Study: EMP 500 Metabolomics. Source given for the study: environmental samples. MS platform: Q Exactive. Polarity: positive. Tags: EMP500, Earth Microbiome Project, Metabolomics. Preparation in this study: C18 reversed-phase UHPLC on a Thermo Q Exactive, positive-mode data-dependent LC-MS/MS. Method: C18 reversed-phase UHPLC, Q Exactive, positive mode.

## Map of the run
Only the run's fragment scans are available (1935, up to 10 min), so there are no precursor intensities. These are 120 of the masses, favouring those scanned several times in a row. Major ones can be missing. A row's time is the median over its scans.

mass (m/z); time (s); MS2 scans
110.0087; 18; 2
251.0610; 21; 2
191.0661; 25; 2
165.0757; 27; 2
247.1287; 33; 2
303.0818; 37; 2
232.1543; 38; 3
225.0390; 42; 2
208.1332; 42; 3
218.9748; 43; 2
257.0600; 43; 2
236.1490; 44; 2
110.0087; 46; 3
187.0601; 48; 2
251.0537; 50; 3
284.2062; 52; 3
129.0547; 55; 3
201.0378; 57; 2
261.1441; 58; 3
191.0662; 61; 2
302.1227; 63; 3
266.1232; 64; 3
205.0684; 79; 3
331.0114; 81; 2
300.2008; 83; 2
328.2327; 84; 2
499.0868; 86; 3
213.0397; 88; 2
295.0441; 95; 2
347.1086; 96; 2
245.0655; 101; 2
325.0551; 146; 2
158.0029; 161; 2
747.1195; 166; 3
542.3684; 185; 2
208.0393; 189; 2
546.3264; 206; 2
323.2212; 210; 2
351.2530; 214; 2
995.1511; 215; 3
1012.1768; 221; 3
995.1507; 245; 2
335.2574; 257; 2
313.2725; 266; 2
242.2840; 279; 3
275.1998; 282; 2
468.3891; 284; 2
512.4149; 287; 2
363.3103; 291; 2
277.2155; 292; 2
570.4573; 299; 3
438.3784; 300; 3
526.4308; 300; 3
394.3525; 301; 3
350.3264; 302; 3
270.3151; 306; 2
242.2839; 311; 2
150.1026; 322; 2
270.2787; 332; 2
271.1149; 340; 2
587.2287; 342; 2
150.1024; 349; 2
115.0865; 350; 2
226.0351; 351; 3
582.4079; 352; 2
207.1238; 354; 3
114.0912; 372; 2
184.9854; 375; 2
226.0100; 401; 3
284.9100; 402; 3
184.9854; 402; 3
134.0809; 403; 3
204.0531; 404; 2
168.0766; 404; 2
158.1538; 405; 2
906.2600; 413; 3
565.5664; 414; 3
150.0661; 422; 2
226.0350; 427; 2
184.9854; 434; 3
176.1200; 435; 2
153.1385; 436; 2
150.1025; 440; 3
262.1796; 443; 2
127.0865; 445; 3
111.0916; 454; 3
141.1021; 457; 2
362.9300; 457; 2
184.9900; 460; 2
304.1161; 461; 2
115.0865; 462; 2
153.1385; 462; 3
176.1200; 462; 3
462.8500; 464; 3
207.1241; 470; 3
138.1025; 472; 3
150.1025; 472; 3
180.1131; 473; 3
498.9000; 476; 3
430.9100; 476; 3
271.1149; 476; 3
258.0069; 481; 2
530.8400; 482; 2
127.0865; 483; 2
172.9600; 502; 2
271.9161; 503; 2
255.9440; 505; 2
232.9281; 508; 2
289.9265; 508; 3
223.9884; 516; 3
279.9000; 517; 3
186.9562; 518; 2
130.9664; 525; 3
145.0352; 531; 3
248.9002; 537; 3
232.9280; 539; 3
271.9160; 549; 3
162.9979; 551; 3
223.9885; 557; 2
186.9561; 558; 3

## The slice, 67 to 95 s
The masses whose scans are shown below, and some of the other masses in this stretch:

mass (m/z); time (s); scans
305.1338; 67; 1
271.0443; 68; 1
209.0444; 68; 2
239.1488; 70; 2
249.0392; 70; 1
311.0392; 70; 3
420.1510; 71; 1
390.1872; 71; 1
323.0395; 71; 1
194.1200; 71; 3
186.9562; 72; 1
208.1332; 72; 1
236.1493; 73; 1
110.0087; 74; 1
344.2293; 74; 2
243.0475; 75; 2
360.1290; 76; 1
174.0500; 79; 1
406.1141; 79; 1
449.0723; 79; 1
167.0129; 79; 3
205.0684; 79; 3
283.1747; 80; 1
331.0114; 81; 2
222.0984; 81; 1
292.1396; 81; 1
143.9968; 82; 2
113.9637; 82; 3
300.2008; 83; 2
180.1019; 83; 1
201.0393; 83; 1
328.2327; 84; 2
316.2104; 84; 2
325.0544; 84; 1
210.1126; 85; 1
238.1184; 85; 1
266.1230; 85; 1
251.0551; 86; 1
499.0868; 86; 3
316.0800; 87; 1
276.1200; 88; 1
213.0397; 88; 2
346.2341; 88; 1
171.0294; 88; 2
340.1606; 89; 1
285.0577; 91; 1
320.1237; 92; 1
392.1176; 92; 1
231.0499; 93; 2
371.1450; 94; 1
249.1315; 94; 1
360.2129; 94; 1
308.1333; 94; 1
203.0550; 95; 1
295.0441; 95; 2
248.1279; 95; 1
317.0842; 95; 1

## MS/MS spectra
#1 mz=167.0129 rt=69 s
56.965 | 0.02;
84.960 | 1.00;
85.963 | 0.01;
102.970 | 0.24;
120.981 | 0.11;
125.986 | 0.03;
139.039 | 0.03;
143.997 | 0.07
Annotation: Reads as inorganic or metal-containing ion.

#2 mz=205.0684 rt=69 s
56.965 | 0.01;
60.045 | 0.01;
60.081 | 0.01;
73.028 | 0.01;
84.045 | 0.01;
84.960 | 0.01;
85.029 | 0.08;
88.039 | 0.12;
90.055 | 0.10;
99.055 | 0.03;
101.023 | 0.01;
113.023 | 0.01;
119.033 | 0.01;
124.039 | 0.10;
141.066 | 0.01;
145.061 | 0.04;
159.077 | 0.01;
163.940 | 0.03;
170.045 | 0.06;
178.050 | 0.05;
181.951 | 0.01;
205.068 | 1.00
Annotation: Tentative composition C6H14NaO6+. This scan alone may not settle the call.

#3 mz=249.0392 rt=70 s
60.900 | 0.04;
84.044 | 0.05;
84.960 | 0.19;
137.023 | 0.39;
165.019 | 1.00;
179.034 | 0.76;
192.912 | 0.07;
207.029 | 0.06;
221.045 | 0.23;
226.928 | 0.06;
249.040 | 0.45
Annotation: Ion C12H9O6+, likely [M+H]+ of C12H8O6; structure open.

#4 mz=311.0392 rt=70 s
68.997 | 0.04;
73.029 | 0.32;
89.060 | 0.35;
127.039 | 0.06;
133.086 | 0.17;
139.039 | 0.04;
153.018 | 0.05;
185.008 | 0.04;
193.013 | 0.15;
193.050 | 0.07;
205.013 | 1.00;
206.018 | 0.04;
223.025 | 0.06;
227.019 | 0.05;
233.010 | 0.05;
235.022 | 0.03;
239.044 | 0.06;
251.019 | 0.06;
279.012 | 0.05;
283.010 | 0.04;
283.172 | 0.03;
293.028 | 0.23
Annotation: The ion is C13H11O9+.

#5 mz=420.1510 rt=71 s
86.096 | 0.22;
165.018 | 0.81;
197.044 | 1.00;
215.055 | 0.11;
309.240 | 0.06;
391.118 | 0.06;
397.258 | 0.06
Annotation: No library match. Ranked ion formulas (unconfirmed): C17H26NO11+ 0.11. Small ions: 86.096 C5H12N+. Often a marker: 86.096 (leucine or isoleucine immonium); isomers are possible.

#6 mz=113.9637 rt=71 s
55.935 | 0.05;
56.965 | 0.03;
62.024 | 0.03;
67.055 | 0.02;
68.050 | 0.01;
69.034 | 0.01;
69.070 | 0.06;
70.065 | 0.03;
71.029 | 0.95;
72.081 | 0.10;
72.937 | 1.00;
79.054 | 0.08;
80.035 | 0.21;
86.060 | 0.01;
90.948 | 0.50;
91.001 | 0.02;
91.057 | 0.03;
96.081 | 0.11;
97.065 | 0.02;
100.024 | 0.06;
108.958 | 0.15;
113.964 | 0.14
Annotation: Likely iron adduct ion: FeC2H4NO+.

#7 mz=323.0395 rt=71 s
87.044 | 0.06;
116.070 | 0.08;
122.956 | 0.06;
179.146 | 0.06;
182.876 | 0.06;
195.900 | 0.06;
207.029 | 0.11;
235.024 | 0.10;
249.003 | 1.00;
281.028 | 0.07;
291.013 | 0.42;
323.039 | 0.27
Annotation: Tentative composition C14H11O9+.

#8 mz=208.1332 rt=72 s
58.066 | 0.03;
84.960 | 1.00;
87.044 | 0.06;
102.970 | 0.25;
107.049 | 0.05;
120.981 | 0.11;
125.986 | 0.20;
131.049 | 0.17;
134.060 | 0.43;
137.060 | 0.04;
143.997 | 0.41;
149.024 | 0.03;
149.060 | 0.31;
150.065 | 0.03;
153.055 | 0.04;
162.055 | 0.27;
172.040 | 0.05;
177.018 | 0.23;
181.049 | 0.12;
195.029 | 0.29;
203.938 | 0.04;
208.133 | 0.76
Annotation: The ion is C12H18NO2+. This ion alone may not settle the call. Some main peaks are unassigned, so the spectrum may be mixed.

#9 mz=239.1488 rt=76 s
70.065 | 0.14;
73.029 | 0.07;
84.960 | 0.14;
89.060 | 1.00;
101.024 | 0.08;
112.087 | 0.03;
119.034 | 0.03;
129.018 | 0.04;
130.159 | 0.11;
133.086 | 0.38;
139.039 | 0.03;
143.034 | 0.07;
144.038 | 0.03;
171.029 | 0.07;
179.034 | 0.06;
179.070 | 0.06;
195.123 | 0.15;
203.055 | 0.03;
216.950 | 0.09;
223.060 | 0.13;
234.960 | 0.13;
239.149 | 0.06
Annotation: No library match. No confident formula. Small ions: 89.060 C4H9O2+, 70.065 C4H8N+. Often a marker: 89.060 (polyethylene glycol unit); isomers are possible.

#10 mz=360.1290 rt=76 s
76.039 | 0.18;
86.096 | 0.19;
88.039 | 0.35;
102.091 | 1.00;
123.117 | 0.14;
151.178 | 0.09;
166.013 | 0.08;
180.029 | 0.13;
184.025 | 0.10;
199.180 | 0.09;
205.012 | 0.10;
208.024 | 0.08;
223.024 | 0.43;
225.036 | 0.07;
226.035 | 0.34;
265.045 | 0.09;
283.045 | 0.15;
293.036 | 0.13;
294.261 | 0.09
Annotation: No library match. No confident formula. Small ions: 123.117 C9H15+, 88.039 C3H6NO2+, 86.096 C5H12N+, 76.039 C2H6NO2+. Often a marker: 86.096 (leucine or isoleucine immonium); isomers are possible.

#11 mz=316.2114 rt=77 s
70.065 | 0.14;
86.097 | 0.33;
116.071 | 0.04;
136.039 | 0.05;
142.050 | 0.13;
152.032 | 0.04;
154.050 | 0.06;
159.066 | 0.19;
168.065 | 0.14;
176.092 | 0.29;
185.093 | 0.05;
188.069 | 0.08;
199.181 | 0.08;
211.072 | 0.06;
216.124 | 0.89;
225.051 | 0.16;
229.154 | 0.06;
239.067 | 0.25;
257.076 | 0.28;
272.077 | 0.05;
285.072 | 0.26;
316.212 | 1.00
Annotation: Ion C16H30NO5+, likely [M+H]+ of C16H29NO5; structure open.
Ranked candidates for C16H29NO5 [M+H]+:
- COC(=O)CCC(=O)OCCN1C(C)(C)CC(O)CC1(C)C: 38%
- C=C(CC(=O)OC)OOCCN1C(C)(C)CC(O)CC1(C)C: 16%
- none of these: 46%

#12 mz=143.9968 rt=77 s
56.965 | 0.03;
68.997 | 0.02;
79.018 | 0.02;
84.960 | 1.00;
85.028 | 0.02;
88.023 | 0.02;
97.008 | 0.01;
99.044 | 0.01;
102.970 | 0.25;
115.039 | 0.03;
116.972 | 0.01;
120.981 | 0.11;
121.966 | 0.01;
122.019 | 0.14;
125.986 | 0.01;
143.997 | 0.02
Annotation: Reads as inorganic or metal-containing ion.

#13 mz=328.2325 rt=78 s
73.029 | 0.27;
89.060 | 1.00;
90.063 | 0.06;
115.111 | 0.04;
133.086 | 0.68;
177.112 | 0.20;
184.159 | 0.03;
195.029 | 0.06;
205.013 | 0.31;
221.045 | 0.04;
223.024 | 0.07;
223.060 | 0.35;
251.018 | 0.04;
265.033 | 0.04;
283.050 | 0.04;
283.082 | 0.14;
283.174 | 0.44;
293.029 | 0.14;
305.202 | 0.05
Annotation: Ion C14H34NO7+, likely [M+NH4]+ of C14H30O7; structure open. Class: Organooxygen compounds. This scan alone may not settle the call.
Ranked candidates for C14H30O7 [M+NH4]+:
- CCOCCOCCOCCOCCOCCOCCO: 31%
- CCC(O)COCCOCCOCCOCCOCCO: 3%
- none of these: 66%

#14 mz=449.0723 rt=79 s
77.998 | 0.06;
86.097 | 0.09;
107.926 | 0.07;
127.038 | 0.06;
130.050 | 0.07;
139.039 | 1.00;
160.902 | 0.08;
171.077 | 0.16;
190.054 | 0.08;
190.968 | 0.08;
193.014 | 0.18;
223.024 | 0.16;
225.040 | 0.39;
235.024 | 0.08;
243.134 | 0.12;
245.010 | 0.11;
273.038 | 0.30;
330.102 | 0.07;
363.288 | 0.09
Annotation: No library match. No confident formula. Small ions: 130.050 C5H8NO3+, 86.097 C5H12N+.

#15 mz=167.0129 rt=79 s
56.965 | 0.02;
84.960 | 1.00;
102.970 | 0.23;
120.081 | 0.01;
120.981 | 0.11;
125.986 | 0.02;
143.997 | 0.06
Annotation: Reads as inorganic or metal-containing ion.

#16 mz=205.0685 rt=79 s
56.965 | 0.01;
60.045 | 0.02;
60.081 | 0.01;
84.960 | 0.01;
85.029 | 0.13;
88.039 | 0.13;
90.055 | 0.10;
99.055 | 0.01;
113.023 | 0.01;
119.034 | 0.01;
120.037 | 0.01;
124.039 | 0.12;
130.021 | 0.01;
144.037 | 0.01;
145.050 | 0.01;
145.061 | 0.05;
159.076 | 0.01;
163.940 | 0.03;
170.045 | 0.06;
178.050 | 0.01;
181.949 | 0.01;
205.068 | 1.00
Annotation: Tentative composition C6H14NaO6+. This scan alone may not settle the call.

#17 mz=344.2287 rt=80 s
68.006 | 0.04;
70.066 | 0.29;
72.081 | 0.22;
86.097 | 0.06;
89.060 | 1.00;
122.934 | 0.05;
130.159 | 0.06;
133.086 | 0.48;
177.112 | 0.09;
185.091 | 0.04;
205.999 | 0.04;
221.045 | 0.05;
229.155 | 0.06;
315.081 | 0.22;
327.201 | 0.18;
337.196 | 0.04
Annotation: Tentative composition C14H34NO8+.

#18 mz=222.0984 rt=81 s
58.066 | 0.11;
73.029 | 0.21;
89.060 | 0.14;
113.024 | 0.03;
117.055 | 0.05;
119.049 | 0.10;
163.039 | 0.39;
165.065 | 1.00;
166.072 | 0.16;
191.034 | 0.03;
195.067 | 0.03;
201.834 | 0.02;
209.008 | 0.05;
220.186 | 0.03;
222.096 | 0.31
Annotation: Ion C9H12N5O2+, likely [M+H]+ of C9H11N5O2; structure open.

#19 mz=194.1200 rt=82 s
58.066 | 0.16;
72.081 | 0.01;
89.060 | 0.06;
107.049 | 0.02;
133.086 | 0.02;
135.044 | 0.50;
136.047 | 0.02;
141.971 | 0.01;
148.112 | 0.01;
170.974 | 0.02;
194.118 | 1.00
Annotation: Ion C11H16NO2+, likely [M+H]+ of C11H15NO2; structure open.
Ranked candidates for C11H15NO2 [M+H]+:
- Butyl 4-aminobenzoate, CCCCOC(=O)c1ccc(N)cc1: 20%
- pentyl pyridine-4-carboxylate, CCCCCOC(=O)c1ccncc1: 4%
- none of these: 76%

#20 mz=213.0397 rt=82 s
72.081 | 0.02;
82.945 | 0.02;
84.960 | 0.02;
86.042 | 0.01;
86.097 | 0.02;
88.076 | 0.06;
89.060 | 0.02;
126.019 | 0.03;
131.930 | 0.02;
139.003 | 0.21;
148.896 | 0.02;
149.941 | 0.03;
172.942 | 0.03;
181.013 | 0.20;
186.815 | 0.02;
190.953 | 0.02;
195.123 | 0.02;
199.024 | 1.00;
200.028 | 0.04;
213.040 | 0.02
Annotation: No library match. Ranked ion formulas (unconfirmed): C9H9O6+ 0.64. If right, neutral C9H8O6, [M+H]+. Mass differences fit CH4O to 181.013.

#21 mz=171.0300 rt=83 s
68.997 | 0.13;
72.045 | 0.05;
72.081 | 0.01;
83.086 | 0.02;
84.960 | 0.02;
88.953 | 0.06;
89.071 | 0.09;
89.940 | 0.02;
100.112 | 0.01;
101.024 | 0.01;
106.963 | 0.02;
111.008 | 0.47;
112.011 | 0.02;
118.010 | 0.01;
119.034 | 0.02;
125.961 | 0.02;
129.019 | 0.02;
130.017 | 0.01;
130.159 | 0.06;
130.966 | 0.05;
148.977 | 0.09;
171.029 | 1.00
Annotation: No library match. No confident formula. Small ions: 111.008 C5H3O3+.

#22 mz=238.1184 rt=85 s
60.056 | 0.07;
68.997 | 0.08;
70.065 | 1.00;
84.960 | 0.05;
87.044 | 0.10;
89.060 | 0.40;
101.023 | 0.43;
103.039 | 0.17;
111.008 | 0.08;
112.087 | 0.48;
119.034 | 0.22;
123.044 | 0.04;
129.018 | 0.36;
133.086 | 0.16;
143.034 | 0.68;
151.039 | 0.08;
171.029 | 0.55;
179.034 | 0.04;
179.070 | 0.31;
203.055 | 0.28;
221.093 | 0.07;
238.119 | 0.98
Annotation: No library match. No confident formula. Small ions: 103.039 C4H7O3+, 101.023 C4H5O3+, 89.060 C4H9O2+, 87.044 C4H7O2+, 70.065 C4H8N+. Often a marker: 89.060 (polyethylene glycol unit), 70.065 (proline immonium); isomers are possible.

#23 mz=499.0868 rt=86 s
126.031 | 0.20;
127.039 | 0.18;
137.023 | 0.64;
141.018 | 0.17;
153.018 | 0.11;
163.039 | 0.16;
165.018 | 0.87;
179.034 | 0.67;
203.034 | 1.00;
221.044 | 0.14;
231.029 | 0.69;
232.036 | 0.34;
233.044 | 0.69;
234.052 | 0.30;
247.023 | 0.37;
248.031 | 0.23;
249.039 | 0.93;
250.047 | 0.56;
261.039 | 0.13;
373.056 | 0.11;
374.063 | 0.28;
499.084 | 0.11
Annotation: The ion is C24H19O12+. Class: Tannins.

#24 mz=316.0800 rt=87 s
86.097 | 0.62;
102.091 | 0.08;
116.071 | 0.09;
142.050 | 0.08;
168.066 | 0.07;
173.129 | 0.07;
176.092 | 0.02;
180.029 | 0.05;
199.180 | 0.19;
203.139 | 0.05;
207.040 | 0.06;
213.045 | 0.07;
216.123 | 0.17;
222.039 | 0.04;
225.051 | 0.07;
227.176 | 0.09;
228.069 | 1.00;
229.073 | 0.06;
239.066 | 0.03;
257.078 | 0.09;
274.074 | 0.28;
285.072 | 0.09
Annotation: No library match. No confident formula. Small ions: 168.066 C8H10NO3+, 142.050 C6H8NO3+, 116.071 C5H10NO2+, 86.097 C5H12N+. Often a marker: 86.097 (leucine or isoleucine immonium); isomers are possible.

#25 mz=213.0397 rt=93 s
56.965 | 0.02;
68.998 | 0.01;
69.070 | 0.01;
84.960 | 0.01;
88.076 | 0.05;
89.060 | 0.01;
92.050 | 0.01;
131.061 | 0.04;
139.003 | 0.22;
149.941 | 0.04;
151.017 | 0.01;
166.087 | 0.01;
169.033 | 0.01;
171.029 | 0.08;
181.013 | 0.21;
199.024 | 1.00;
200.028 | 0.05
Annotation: Ion C9H9O6+, likely [M+H]+ of C9H8O6; structure open.
Ranked candidates for C9H8O6 [M+H]+:
- dimethyl 4-oxopyran-3,5-dicarboxylate, COC(=O)c1cocc(C(=O)OC)c1=O: 24%
- dimethyl 6-oxopyran-3,4-dicarboxylate, COC(=O)c1coc(=O)cc1C(=O)OC: 5%
- none of these: 71%

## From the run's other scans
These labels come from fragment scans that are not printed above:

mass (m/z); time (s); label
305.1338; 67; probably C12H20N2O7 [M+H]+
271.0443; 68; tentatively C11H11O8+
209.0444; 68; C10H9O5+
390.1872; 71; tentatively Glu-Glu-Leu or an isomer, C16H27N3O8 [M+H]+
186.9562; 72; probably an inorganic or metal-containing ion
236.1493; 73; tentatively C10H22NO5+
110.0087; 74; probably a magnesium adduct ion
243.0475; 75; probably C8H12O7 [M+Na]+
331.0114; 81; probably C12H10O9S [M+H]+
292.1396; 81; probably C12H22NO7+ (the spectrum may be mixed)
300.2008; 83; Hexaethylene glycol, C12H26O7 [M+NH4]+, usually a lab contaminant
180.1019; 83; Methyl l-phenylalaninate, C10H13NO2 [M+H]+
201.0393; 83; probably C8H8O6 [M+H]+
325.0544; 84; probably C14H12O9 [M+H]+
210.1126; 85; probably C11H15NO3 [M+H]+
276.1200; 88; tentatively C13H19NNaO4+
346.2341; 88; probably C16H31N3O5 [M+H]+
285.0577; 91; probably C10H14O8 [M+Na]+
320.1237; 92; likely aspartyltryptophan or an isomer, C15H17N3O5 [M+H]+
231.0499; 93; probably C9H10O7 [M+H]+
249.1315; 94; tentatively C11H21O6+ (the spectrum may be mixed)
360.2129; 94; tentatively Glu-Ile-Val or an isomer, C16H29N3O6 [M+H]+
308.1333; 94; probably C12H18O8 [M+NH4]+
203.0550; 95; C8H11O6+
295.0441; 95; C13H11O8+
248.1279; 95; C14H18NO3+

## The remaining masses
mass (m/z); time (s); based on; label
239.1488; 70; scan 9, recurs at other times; unknown (perhaps background, or a peak's tail)
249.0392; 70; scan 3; probably C12H8O6 [M+H]+
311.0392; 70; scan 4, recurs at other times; C13H11O9+ (perhaps background, or a peak's tail)
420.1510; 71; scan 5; unknown
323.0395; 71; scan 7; tentatively C14H11O9+
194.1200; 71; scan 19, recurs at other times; probably C11H15NO2 [M+H]+ (perhaps background, or a peak's tail)
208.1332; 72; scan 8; probably C12H18NO2+ (the spectrum may be mixed)
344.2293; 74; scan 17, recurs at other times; tentatively C14H34NO8+ (perhaps background, or a peak's tail)
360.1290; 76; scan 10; unknown
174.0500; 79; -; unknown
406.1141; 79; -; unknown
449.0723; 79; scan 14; unknown
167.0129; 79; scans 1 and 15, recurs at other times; probably an inorganic or metal-containing ion (perhaps background, or a peak's tail)
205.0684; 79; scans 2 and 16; tentatively C6H14NaO6+
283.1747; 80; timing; probably [M+H]+ of the molecule that gives 300.2008 (Hexaethylene glycol), usually a lab contaminant
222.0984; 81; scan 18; probably C9H11N5O2 [M+H]+
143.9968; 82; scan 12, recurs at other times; probably an inorganic or metal-containing ion (perhaps background, or a peak's tail)
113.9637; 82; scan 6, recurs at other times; probably an iron adduct ion (perhaps background, or a peak's tail)
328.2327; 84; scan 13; probably C14H30O7 [M+NH4]+
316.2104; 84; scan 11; probably C16H29NO5 [M+H]+
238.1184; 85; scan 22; unknown
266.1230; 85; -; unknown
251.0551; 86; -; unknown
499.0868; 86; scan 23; C24H19O12+
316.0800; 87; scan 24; unknown
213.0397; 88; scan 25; probably C9H8O6 [M+H]+
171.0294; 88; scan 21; unknown
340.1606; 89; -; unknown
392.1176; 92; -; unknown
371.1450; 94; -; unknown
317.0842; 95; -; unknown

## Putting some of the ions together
- At 83 s, 2 masses probably come from one molecule, Hexaethylene glycol (C12H26O7), usually a lab contaminant: 300.2008 [M+NH4]+ and 283.1747 [M+H]+.